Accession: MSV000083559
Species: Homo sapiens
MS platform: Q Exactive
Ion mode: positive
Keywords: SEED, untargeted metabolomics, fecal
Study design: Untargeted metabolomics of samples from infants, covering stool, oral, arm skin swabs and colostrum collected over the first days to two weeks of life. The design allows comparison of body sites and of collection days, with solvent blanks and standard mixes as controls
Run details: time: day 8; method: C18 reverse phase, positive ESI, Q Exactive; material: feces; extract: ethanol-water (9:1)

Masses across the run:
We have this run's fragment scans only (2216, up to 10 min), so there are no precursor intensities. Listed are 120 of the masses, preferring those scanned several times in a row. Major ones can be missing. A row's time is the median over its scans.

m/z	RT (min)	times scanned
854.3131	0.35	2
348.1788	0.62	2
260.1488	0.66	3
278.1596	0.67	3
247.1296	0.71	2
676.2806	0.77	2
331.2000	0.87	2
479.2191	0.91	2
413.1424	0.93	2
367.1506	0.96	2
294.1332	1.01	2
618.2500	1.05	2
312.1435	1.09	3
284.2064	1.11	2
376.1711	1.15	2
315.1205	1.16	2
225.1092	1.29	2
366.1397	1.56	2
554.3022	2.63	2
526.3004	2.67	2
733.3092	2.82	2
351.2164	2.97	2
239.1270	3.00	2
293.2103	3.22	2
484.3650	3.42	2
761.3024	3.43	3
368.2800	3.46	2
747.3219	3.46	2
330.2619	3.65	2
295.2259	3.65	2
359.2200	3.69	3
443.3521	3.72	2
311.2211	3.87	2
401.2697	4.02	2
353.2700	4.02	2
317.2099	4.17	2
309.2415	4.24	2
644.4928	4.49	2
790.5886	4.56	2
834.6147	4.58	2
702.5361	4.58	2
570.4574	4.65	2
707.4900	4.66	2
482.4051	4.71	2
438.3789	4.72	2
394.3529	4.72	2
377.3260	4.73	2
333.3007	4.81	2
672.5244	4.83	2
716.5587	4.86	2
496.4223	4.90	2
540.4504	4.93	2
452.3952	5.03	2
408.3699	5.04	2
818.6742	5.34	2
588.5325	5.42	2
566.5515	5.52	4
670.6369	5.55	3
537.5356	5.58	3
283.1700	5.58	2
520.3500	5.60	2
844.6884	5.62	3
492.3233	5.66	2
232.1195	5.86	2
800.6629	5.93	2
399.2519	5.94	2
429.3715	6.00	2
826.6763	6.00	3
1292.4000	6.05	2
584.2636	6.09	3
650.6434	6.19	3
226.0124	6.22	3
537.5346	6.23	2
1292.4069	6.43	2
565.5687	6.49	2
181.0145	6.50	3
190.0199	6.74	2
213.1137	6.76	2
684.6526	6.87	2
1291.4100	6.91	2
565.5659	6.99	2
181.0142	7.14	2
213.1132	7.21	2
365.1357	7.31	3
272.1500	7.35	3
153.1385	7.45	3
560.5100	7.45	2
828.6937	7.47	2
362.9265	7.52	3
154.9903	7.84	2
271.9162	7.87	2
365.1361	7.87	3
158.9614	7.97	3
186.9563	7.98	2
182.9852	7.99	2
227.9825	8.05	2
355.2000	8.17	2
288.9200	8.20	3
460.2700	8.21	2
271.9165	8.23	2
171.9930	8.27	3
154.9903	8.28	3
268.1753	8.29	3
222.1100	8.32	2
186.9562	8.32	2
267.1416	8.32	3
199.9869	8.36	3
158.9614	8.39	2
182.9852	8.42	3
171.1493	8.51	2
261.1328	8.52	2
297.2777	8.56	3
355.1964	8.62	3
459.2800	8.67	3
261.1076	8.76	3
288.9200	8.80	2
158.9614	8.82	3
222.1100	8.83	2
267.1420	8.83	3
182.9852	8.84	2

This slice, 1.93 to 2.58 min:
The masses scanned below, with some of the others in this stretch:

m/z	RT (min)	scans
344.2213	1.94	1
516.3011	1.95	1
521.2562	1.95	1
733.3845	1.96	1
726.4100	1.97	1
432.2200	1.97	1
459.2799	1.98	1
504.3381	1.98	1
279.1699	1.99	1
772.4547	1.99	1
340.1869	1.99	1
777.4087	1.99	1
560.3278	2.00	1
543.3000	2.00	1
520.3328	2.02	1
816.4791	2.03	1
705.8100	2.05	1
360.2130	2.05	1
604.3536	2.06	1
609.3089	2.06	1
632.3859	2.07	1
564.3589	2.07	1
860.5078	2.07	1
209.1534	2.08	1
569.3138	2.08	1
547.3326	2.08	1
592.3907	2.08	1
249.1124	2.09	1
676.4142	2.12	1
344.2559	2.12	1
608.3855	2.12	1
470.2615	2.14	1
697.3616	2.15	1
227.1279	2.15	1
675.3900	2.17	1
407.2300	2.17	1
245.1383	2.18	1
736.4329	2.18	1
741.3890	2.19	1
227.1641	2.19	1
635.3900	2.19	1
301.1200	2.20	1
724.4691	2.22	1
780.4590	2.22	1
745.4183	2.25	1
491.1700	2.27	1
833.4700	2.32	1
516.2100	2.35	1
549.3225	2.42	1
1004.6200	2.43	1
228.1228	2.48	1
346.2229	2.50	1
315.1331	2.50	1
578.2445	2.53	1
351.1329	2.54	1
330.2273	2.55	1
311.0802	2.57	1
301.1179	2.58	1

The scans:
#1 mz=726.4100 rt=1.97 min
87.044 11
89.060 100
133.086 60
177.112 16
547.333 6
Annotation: Likely formula C30H60O18 ([M+NH4]+, ion C30H64NO18+). Estimated probability 0.91. Class: Organooxygen compounds.
Chance of each structure for C30H60O18 [M+NH4]+:
- OCCOCCOCCOCCOCCOCCOCCOCCOCCOCCOCCOCCOC1OC(CO)C(O)C(O)C1O (in silico) (0.18)
- not listed (0.82)
Annotated peaks:
- 547.333 C24H51O13+
- 177.112 C8H17O4+
- 133.086 C6H13O3+
- 89.060 C4H9O2+
- 87.044 C4H7O2+

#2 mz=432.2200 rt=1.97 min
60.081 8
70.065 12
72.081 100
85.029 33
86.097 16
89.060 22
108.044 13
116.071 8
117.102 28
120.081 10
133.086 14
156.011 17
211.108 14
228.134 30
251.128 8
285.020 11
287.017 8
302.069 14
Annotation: By mass alone: 120.081 C8H10N+, 117.102 C5H13N2O+, 116.071 C5H10NO2+, 89.060 C4H9O2+, 86.097 C5H12N+, 85.029 C4H5O2+, 72.081 C4H10N+, 70.065 C4H8N+, 60.081 C3H10N+. Possible markers: 89.060 (polyethylene glycol unit), 86.097 (leucine or isoleucine immonium), 85.029 (the acylcarnitine marker).

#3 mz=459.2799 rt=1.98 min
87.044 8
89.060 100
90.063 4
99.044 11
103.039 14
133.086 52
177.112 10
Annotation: Likely decaethylene glycol, OCCOCCOCCOCCOCCOCCOCCOCCOCCOCCO (C20H42O11, [M+H]+). Estimated probability 0.76. Class: Organooxygen compounds.
Chance of each structure for C20H42O11 [M+H]+:
- decaethylene glycol, OCCOCCOCCOCCOCCOCCOCCOCCOCCOCCO (0.76)
- not listed (0.24)
Annotated peaks:
- 177.112 C8H17O4+
- 133.086 C6H13O3+
- 103.039 C4H7O3+
- 99.044 C5H7O2+
- 89.060 C4H9O2+
- 87.044 C4H7O2+

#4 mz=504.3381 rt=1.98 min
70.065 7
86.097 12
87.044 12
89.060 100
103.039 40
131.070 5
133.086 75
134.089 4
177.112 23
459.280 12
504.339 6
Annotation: Likely formula C22H46O11 ([M+NH4]+, ion C22H50NO11+). Estimated probability 0.75. Class: Organooxygen compounds.
Annotated peaks:
- 504.339 C22H50NO11+ precursor
- 459.280 C20H43O11+ (C2H7N lost)
- 177.112 C8H17O4+
- 133.086 C6H13O3+
- 131.070 C6H11O3+
- 103.039 C4H7O3+
- 89.060 C4H9O2+
- 87.044 C4H7O2+

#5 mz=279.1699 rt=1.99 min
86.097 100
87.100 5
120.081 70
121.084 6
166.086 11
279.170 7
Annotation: Tentatively H-Leu-Phe-OH, CC(C)CC(N)C(=O)NC(Cc1ccccc1)C(=O)O or a related isomer (C15H22N2O3, [M+H]+). Estimated probability 0.53. Class: Carboxylic acids and derivatives.
Annotated peaks:
- 279.170 C15H23N2O3+ precursor
- 166.086 C9H12NO2+
- 120.081 C8H10N+
- 86.097 C5H12N+

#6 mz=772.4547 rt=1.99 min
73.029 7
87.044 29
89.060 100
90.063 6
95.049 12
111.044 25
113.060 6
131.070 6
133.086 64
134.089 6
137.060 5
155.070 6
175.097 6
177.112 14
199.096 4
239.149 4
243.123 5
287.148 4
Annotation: By mass alone: 89.060 C4H9O2+, 87.044 C4H7O2+, 73.029 C3H5O2+. Possible markers: 89.060 (polyethylene glycol unit).

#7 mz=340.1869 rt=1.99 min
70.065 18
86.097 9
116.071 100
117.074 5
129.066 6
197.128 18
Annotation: Tentatively CCC(C)C(NC(=O)C1CCC(=O)N1)C(=O)N1CCCC1C(=O)O or a related isomer (C16H25N3O5, [M+H]+). Estimated probability 0.60.
Annotated peaks:
- 197.128 C10H17N2O2+
- 129.066 C5H9N2O2+
- 116.071 C5H10NO2+
- 86.097 C5H12N+
- 70.065 C4H8N+

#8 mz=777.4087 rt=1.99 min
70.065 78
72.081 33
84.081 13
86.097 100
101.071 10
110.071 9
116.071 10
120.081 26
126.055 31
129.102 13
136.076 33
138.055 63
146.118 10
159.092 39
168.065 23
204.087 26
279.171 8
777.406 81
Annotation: By mass alone: 159.092 C10H11N2+, 120.081 C8H10N+, 116.071 C5H10NO2+, 101.071 C4H9N2O+, 86.097 C5H12N+, 84.081 C5H10N+, 72.081 C4H10N+, 70.065 C4H8N+. Possible markers: 159.092 (tryptophan immonium), 120.081 (phenylalanine immonium), 86.097 (leucine or isoleucine immonium).

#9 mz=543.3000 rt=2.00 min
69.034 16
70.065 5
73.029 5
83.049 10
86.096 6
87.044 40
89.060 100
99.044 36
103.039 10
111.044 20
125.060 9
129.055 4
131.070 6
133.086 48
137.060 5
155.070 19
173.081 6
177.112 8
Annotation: Likely formula C24H46O13 ([M+H]+, ion C24H47O13+). Estimated probability 0.91.
Chance of each structure for C24H46O13 [M+H]+:
- OCCOCCOCCOCCOCCOC1COC2C(OCCOCCOCCOCCO)COC12 (in silico) (0.09)
- O=C(O)CCCCC(=O)OCCOCCOCCOCCOCCOCCOCCOCCOCCO (0.04)
- not listed (0.87)
Annotated peaks:
- 177.112 C8H17O4+
- 173.081 C8H13O4+
- 155.070 C8H11O3+
- 137.060 C8H9O2+
- 133.086 C6H13O3+
- 131.070 C6H11O3+
- 129.055 C6H9O3+
- 125.060 C7H9O2+
- 111.044 C6H7O2+
- 103.039 C4H7O3+
- 99.044 C5H7O2+
- 89.060 C4H9O2+
- 87.044 C4H7O2+
- 83.049 C5H7O+
- 73.029 C3H5O2+
- 69.034 C4H5O+

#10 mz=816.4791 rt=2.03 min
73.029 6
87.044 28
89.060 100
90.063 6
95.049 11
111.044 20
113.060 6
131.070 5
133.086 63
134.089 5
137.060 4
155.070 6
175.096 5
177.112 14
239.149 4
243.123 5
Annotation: By mass alone: 89.060 C4H9O2+, 87.044 C4H7O2+, 73.029 C3H5O2+. Possible markers: 89.060 (polyethylene glycol unit).

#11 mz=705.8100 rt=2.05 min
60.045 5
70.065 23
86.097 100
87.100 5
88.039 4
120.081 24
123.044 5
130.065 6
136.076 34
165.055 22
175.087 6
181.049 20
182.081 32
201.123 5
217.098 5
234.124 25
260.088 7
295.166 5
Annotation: By mass alone: 130.065 C9H8N+, 120.081 C8H10N+, 86.097 C5H12N+, 70.065 C4H8N+, 60.045 C2H6NO+. Possible markers: 120.081 (phenylalanine immonium), 86.097 (leucine or isoleucine immonium), 70.065 (proline immonium).

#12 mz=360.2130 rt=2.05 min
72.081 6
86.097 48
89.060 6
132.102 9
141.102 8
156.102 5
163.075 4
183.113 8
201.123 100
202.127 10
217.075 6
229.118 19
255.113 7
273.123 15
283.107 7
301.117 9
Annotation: Likely formula C16H29N3O6 ([M+H]+, ion C16H30N3O6+). Estimated probability 0.95. Class: Polypeptides.
Chance of each structure for C16H29N3O6 [M+H]+:
- Asp-Ile-Ile, CCC(C)C(NC(=O)C(NC(=O)C(N)CC(=O)O)C(C)CC)C(=O)O (0.11)
- Asp-Leu-Ile, CCC(C)C(NC(=O)C(CC(C)C)NC(=O)C(N)CC(=O)O)C(=O)O (0.08)
- Asp-Leu-Leu, CC(C)CC(NC(=O)C(CC(C)C)NC(=O)C(N)CC(=O)O)C(=O)O (0.07)
- Asp-Ile-Leu, CCC(C)C(NC(=O)C(N)CC(=O)O)C(=O)NC(CC(C)C)C(=O)O (0.07)
- not listed (0.67)
Annotated peaks:
- 229.118 C10H17N2O4+
- 201.123 C9H17N2O3+
- 183.113 C9H15N2O2+
- 163.075 C10H11O2+
- 156.102 C8H14NO2+
- 141.102 C7H13N2O+
- 132.102 C6H14NO2+
- 89.060 C4H9O2+
- 86.097 C5H12N+
- 72.081 C4H10N+

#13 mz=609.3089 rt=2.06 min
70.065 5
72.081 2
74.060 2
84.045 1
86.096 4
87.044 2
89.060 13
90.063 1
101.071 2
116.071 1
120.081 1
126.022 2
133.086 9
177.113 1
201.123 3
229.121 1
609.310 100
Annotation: By mass alone: 120.081 C8H10N+, 116.071 C5H10NO2+, 101.071 C4H9N2O+, 89.060 C4H9O2+, 87.044 C4H7O2+, 86.096 C5H12N+, 84.045 C4H6NO+, 74.060 C3H8NO+, 72.081 C4H10N+, 70.065 C4H8N+. Possible markers: 89.060 (polyethylene glycol unit), 86.096 (leucine or isoleucine immonium), 70.065 (proline immonium).

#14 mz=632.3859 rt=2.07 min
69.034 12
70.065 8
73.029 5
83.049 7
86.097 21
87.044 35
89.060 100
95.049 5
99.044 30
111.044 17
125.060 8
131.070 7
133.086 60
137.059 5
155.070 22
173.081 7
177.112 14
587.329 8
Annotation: Ion formula probably C28H58NO14+. Estimated probability 0.59.
Annotated peaks:
- 587.329 C26H51O14+ (C2H7N lost)
- 177.112 C8H17O4+
- 173.081 C8H13O4+
- 155.070 C8H11O3+
- 137.059 C8H9O2+
- 133.086 C6H13O3+
- 131.070 C6H11O3+
- 125.060 C7H9O2+
- 111.044 C6H7O2+
- 99.044 C5H7O2+
- 95.049 C6H7O+
- 89.060 C4H9O2+
- 87.044 C4H7O2+
- 83.049 C5H7O+
- 73.029 C3H5O2+
- 69.034 C4H5O+

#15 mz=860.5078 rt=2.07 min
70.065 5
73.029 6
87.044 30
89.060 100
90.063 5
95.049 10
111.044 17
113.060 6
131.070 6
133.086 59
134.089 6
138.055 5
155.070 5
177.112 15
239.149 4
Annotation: By mass alone: 89.060 C4H9O2+, 87.044 C4H7O2+, 73.029 C3H5O2+, 70.065 C4H8N+. Possible markers: 89.060 (polyethylene glycol unit).

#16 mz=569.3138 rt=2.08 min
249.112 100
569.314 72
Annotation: Likely dodecaethylene glycol, OCCOCCOCCOCCOCCOCCOCCOCCOCCOCCOCCOCCO (C24H50O13, [M+Na]+). Estimated probability 0.78. Class: Organooxygen compounds. This ion alone may not settle the call.
Annotated peaks:
- 569.314 C24H50NaO13+ precursor
- 249.112 C14H17O4+

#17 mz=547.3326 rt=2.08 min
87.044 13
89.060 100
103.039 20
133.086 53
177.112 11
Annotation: Appears at about the same time as scan 16, and the two masses fit one molecule, C24H50O13, as [M+Na]+ there and [M+H]+ here. Likely dodecaethylene glycol, OCCOCCOCCOCCOCCOCCOCCOCCOCCOCCOCCOCCO (C24H50O13, [M+H]+). Estimated probability 0.83. Class: Organooxygen compounds.
Chance of each structure for C24H50O13 [M+H]+:
- dodecaethylene glycol, OCCOCCOCCOCCOCCOCCOCCOCCOCCOCCOCCOCCO (0.83)
- not listed (0.17)
Annotated peaks:
- 177.112 C8H17O4+
- 133.086 C6H13O3+
- 103.039 C4H7O3+
- 89.060 C4H9O2+
- 87.044 C4H7O2+

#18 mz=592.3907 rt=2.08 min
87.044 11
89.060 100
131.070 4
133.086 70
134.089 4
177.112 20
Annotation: Likely formula C26H54O13 ([M+NH4]+, ion C26H58NO13+). Estimated probability 0.77. Class: Organooxygen compounds.
Chance of each structure for C26H54O13 [M+NH4]+:
- CCOCCOCCOCCOCCOCCOCCOCCOCCOCCOCCOCCOCCO (0.43)
- OCCOCCOCCOCCOCCOCCCCOCCOCCOCCOCCOCCOCCO (0.05)
- not listed (0.52)
Annotated peaks:
- 177.112 C8H17O4+
- 133.086 C6H13O3+
- 131.070 C6H11O3+
- 89.060 C4H9O2+
- 87.044 C4H7O2+

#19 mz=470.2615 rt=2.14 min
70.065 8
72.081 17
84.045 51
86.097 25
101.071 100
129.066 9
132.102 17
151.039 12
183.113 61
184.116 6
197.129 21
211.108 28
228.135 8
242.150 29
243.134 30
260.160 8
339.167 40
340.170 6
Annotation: Likely formula C21H35N5O7 ([M+H]+, ion C21H36N5O7+). Estimated probability 0.96. Class: Polypeptides.
Annotated peaks:
- 339.167 C15H23N4O5+
- 260.160 C11H22N3O4+
- 243.134 C11H19N2O4+
- 242.150 C11H20N3O3+
- 228.135 C10H18N3O3+
- 211.108 C10H15N2O3+
- 197.129 C10H17N2O2+
- 183.113 C9H15N2O2+
- 151.039 C8H7O3+
- 132.102 C6H14NO2+
- 129.066 C5H9N2O2+
- 101.071 C4H9N2O+
- 86.097 C5H12N+
- 84.045 C4H6NO+
- 72.081 C4H10N+
- 70.065 C4H8N+

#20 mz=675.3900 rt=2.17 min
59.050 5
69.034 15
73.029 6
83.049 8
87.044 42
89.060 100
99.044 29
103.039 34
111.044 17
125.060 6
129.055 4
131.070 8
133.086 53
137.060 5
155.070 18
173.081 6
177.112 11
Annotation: By mass alone: 103.039 C4H7O3+, 89.060 C4H9O2+, 87.044 C4H7O2+, 73.029 C3H5O2+, 69.034 C4H5O+. Possible markers: 89.060 (polyethylene glycol unit).

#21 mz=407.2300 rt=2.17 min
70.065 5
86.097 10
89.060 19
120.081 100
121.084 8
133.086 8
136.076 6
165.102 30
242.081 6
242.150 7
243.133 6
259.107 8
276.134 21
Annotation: Tentatively Phe-Gln-Leu, CC(C)CC(NC(=O)C(CCC(N)=O)NC(=O)C(N)Cc1ccccc1)C(=O)O or a related isomer (C20H30N4O5, [M+H]+). Estimated probability 0.52. Class: Polypeptides.
Chance of each structure for C20H30N4O5 [M+H]+:
- Phe-Gln-Leu, CC(C)CC(NC(=O)C(CCC(N)=O)NC(=O)C(N)Cc1ccccc1)C(=O)O (0.15)
- Phe-Gln-Ile, CCC(C)C(NC(=O)C(CCC(N)=O)NC(=O)C(N)Cc1ccccc1)C(=O)O (0.08)
- not listed (0.77)
Annotated peaks:
- 276.134 C14H18N3O3+
- 259.107 C14H15N2O3+
- 243.133 C11H19N2O4+
- 242.150 C11H20N3O3+
- 165.102 C9H13N2O+
- 136.076 C8H10NO+
- 120.081 C8H10N+
- 86.097 C5H12N+
- 70.065 C4H8N+

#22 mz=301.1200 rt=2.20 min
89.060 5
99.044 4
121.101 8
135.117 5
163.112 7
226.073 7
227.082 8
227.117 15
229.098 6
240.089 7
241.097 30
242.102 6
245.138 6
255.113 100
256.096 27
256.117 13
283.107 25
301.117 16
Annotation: Likely formula C16H16N2O4 ([M+H]+, ion C16H17N2O4+). Estimated probability 0.81.
Annotated peaks:
- 301.117 C16H17N2O4+ precursor
- 283.107 C16H15N2O3+ (H2O lost)
- 256.096 C15H14NO3+ (CH3NO lost)
- 255.113 C15H15N2O2+ (CH2O2 lost)
- 241.097 C14H13N2O2+ (C2H4O2 lost)
- 229.098 C13H13N2O2+ (C3H4O2 lost)
- 227.117 C14H15N2O+ (C2H2O3 lost)
- 227.082 C13H11N2O2+ (C3H6O2 lost)
- 121.101 C9H13+
- 99.044 C5H7O2+

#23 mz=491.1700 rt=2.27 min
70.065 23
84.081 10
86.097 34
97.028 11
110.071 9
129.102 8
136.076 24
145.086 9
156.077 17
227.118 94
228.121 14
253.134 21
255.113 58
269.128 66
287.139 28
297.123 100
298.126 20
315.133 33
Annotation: By mass alone: 86.097 C5H12N+, 84.081 C5H10N+, 70.065 C4H8N+. Possible markers: 86.097 (leucine or isoleucine immonium), 70.065 (proline immonium).

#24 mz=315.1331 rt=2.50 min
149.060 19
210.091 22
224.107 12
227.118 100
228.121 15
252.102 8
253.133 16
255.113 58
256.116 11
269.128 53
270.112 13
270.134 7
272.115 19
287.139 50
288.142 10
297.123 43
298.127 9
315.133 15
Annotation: Likely formula C17H18N2O4 ([M+H]+, ion C17H19N2O4+). Estimated probability 0.96. Class: Tetrapyrroles and derivatives.
Chance of each structure for C17H18N2O4 [M+H]+:
- C=CC1=C(C)C(=O)NC1=Cc1[nH]c(C=O)c(CCC(=O)O)c1C (0.18)
- C=CC1=C(C)C(=Cc2[nH]c(C=O)c(CCC(=O)O)c2C)NC1=O (0.09)
- not listed (0.73)
Annotated peaks:
- 315.133 C17H19N2O4+ precursor
- 297.123 C17H17N2O3+ (H2O lost)
- 287.139 C16H19N2O3+ (CO lost)
- 272.115 C15H16N2O3+•
- 270.112 C16H16NO3+ (CH3NO lost)
- 269.128 C16H17N2O2+ (CH2O2 lost)
- 255.113 C15H15N2O2+ (C2H4O2 lost)
- 253.133 C16H17N2O+ (CH2O3 lost)
- 252.102 C16H14NO2+ (CH5NO2 lost)
- 227.118 C14H15N2O+ (C3H4O3 lost)
- 224.107 C15H14NO+ (C2H5NO3 lost)
- 210.091 C14H12NO+
- 149.060 C9H9O2+

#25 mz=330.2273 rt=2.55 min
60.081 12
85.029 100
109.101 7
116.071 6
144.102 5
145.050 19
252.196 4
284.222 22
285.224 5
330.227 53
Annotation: Fragments are those of a acylcarnitine. Mass fits CAR 10:1;O, C17H31NO5, as [M+H]+. The places of the oxygens and of any double bond are not determined.
Annotated peaks:
- 330.227 C17H32NO5+ precursor
- 284.222 C16H30NO3+ (CH2O2 lost)
- 252.196 C15H26NO2+ (C2H6O3 lost)
- 145.050 C6H9O4+
- 144.102 C7H14NO2+
- 116.071 C5H10NO2+
- 109.101 C8H13+
- 85.029 C4H5O2+
- 60.081 C3H10N+

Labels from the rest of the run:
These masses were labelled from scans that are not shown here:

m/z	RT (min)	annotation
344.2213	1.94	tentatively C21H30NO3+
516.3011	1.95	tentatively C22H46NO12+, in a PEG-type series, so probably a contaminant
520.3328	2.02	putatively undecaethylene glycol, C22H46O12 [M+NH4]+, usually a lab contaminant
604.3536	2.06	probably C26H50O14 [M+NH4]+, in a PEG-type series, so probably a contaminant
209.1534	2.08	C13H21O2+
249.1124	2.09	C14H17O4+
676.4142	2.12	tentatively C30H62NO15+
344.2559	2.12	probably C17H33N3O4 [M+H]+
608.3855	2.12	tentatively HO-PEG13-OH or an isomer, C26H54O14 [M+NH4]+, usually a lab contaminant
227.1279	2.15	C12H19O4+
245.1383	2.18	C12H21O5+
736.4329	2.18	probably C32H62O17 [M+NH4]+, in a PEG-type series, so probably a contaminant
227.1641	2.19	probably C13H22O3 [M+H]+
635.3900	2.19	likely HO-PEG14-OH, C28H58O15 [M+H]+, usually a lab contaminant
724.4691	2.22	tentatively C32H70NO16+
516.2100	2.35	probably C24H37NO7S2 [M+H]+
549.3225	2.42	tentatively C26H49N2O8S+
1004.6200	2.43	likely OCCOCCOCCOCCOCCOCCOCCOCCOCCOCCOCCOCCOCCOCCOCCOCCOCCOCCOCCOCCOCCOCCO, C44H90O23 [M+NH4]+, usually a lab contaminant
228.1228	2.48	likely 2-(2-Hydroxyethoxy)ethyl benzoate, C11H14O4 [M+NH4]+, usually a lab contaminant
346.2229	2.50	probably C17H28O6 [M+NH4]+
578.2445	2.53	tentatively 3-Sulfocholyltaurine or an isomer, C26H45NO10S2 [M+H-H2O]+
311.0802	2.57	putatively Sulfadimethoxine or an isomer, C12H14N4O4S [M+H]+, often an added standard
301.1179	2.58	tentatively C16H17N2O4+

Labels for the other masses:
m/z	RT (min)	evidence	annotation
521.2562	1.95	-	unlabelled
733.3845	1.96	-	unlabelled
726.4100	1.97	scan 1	probably C30H60O18 [M+NH4]+
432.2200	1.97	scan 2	unlabelled
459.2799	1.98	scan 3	likely decaethylene glycol, C20H42O11 [M+H]+, usually a lab contaminant
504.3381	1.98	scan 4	probably C22H46O11 [M+NH4]+, in a PEG-type series, so probably a contaminant
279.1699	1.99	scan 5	tentatively H-Leu-Phe-OH or an isomer, C15H22N2O3 [M+H]+
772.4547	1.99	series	likely a PEG-type polymer or detergent, one of a series 44.026 Da apart in neutral mass
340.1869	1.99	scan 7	tentatively CCC(C)C(NC(=O)C1CCC(=O)N1)C(=O)N1CCCC1C(=O)O or an isomer, C16H25N3O5 [M+H]+
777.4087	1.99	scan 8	unlabelled
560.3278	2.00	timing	probably [M+NH4]+ of the molecule that gives 543.3000 (C24H46O13)
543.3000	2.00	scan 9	probably C24H46O13 [M+H]+
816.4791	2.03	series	likely a PEG-type polymer or detergent, one of a series 44.026 Da apart in neutral mass
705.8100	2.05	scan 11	unlabelled
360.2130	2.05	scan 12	probably C16H29N3O6 [M+H]+
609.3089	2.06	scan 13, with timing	probably [M+Na]+ of the molecule that gives 604.3536 (C26H50O14), in a PEG-type series, so probably a contaminant
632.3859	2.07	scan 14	tentatively C28H58NO14+
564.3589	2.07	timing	probably [M+NH4]+ of the molecule that gives 547.3326 (likely dodecaethylene glycol), usually a lab contaminant
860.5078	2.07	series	likely a PEG-type polymer or detergent, one of a series 44.026 Da apart in neutral mass
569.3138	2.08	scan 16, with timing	probably [M+Na]+ of the molecule that gives 547.3326 (likely dodecaethylene glycol), usually a lab contaminant
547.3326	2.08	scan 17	likely dodecaethylene glycol, C24H50O13 [M+H]+, usually a lab contaminant
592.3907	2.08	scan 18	probably C26H54O13 [M+NH4]+, in a PEG-type series, so probably a contaminant
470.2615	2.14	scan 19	probably C21H35N5O7 [M+H]+
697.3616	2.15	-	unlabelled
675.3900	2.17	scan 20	unlabelled
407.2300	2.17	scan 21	tentatively Phe-Gln-Leu or an isomer, C20H30N4O5 [M+H]+
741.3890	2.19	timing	probably [M+Na]+ of the molecule that gives 736.4329 (C32H62O17), in a PEG-type series, so probably a contaminant
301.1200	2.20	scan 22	probably C16H16N2O4 [M+H]+
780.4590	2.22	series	likely a PEG-type polymer or detergent, one of a series 44.026 Da apart in neutral mass
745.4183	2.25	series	likely a PEG-type polymer or detergent, one of a series 44.026 Da apart in neutral mass
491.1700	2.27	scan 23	unlabelled
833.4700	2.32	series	likely a PEG-type polymer or detergent, one of a series 44.026 Da apart in neutral mass
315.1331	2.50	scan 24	probably C17H18N2O4 [M+H]+
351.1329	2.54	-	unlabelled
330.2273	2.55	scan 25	CAR 10:1;O, C17H31NO5 [M+H]+

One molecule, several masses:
- At 2.00 min, 2 masses probably come from one molecule, C24H46O13: 543.3000 [M+H]+ and 560.3278 [M+NH4]+.
- At 2.06 min, 2 masses probably come from one molecule, C26H50O14, in a PEG-type series, so probably a contaminant: 604.3536 [M+NH4]+ and 609.3089 [M+Na]+.
- At 2.08 min, 3 masses probably come from one molecule, likely dodecaethylene glycol (C24H50O13), usually a lab contaminant: 547.3326 [M+H]+, 569.3138 [M+Na]+ and 564.3589 [M+NH4]+.
- At 2.18 min, 2 masses probably come from one molecule, C32H62O17, in a PEG-type series, so probably a contaminant: 736.4329 [M+NH4]+ and 741.3890 [M+Na]+.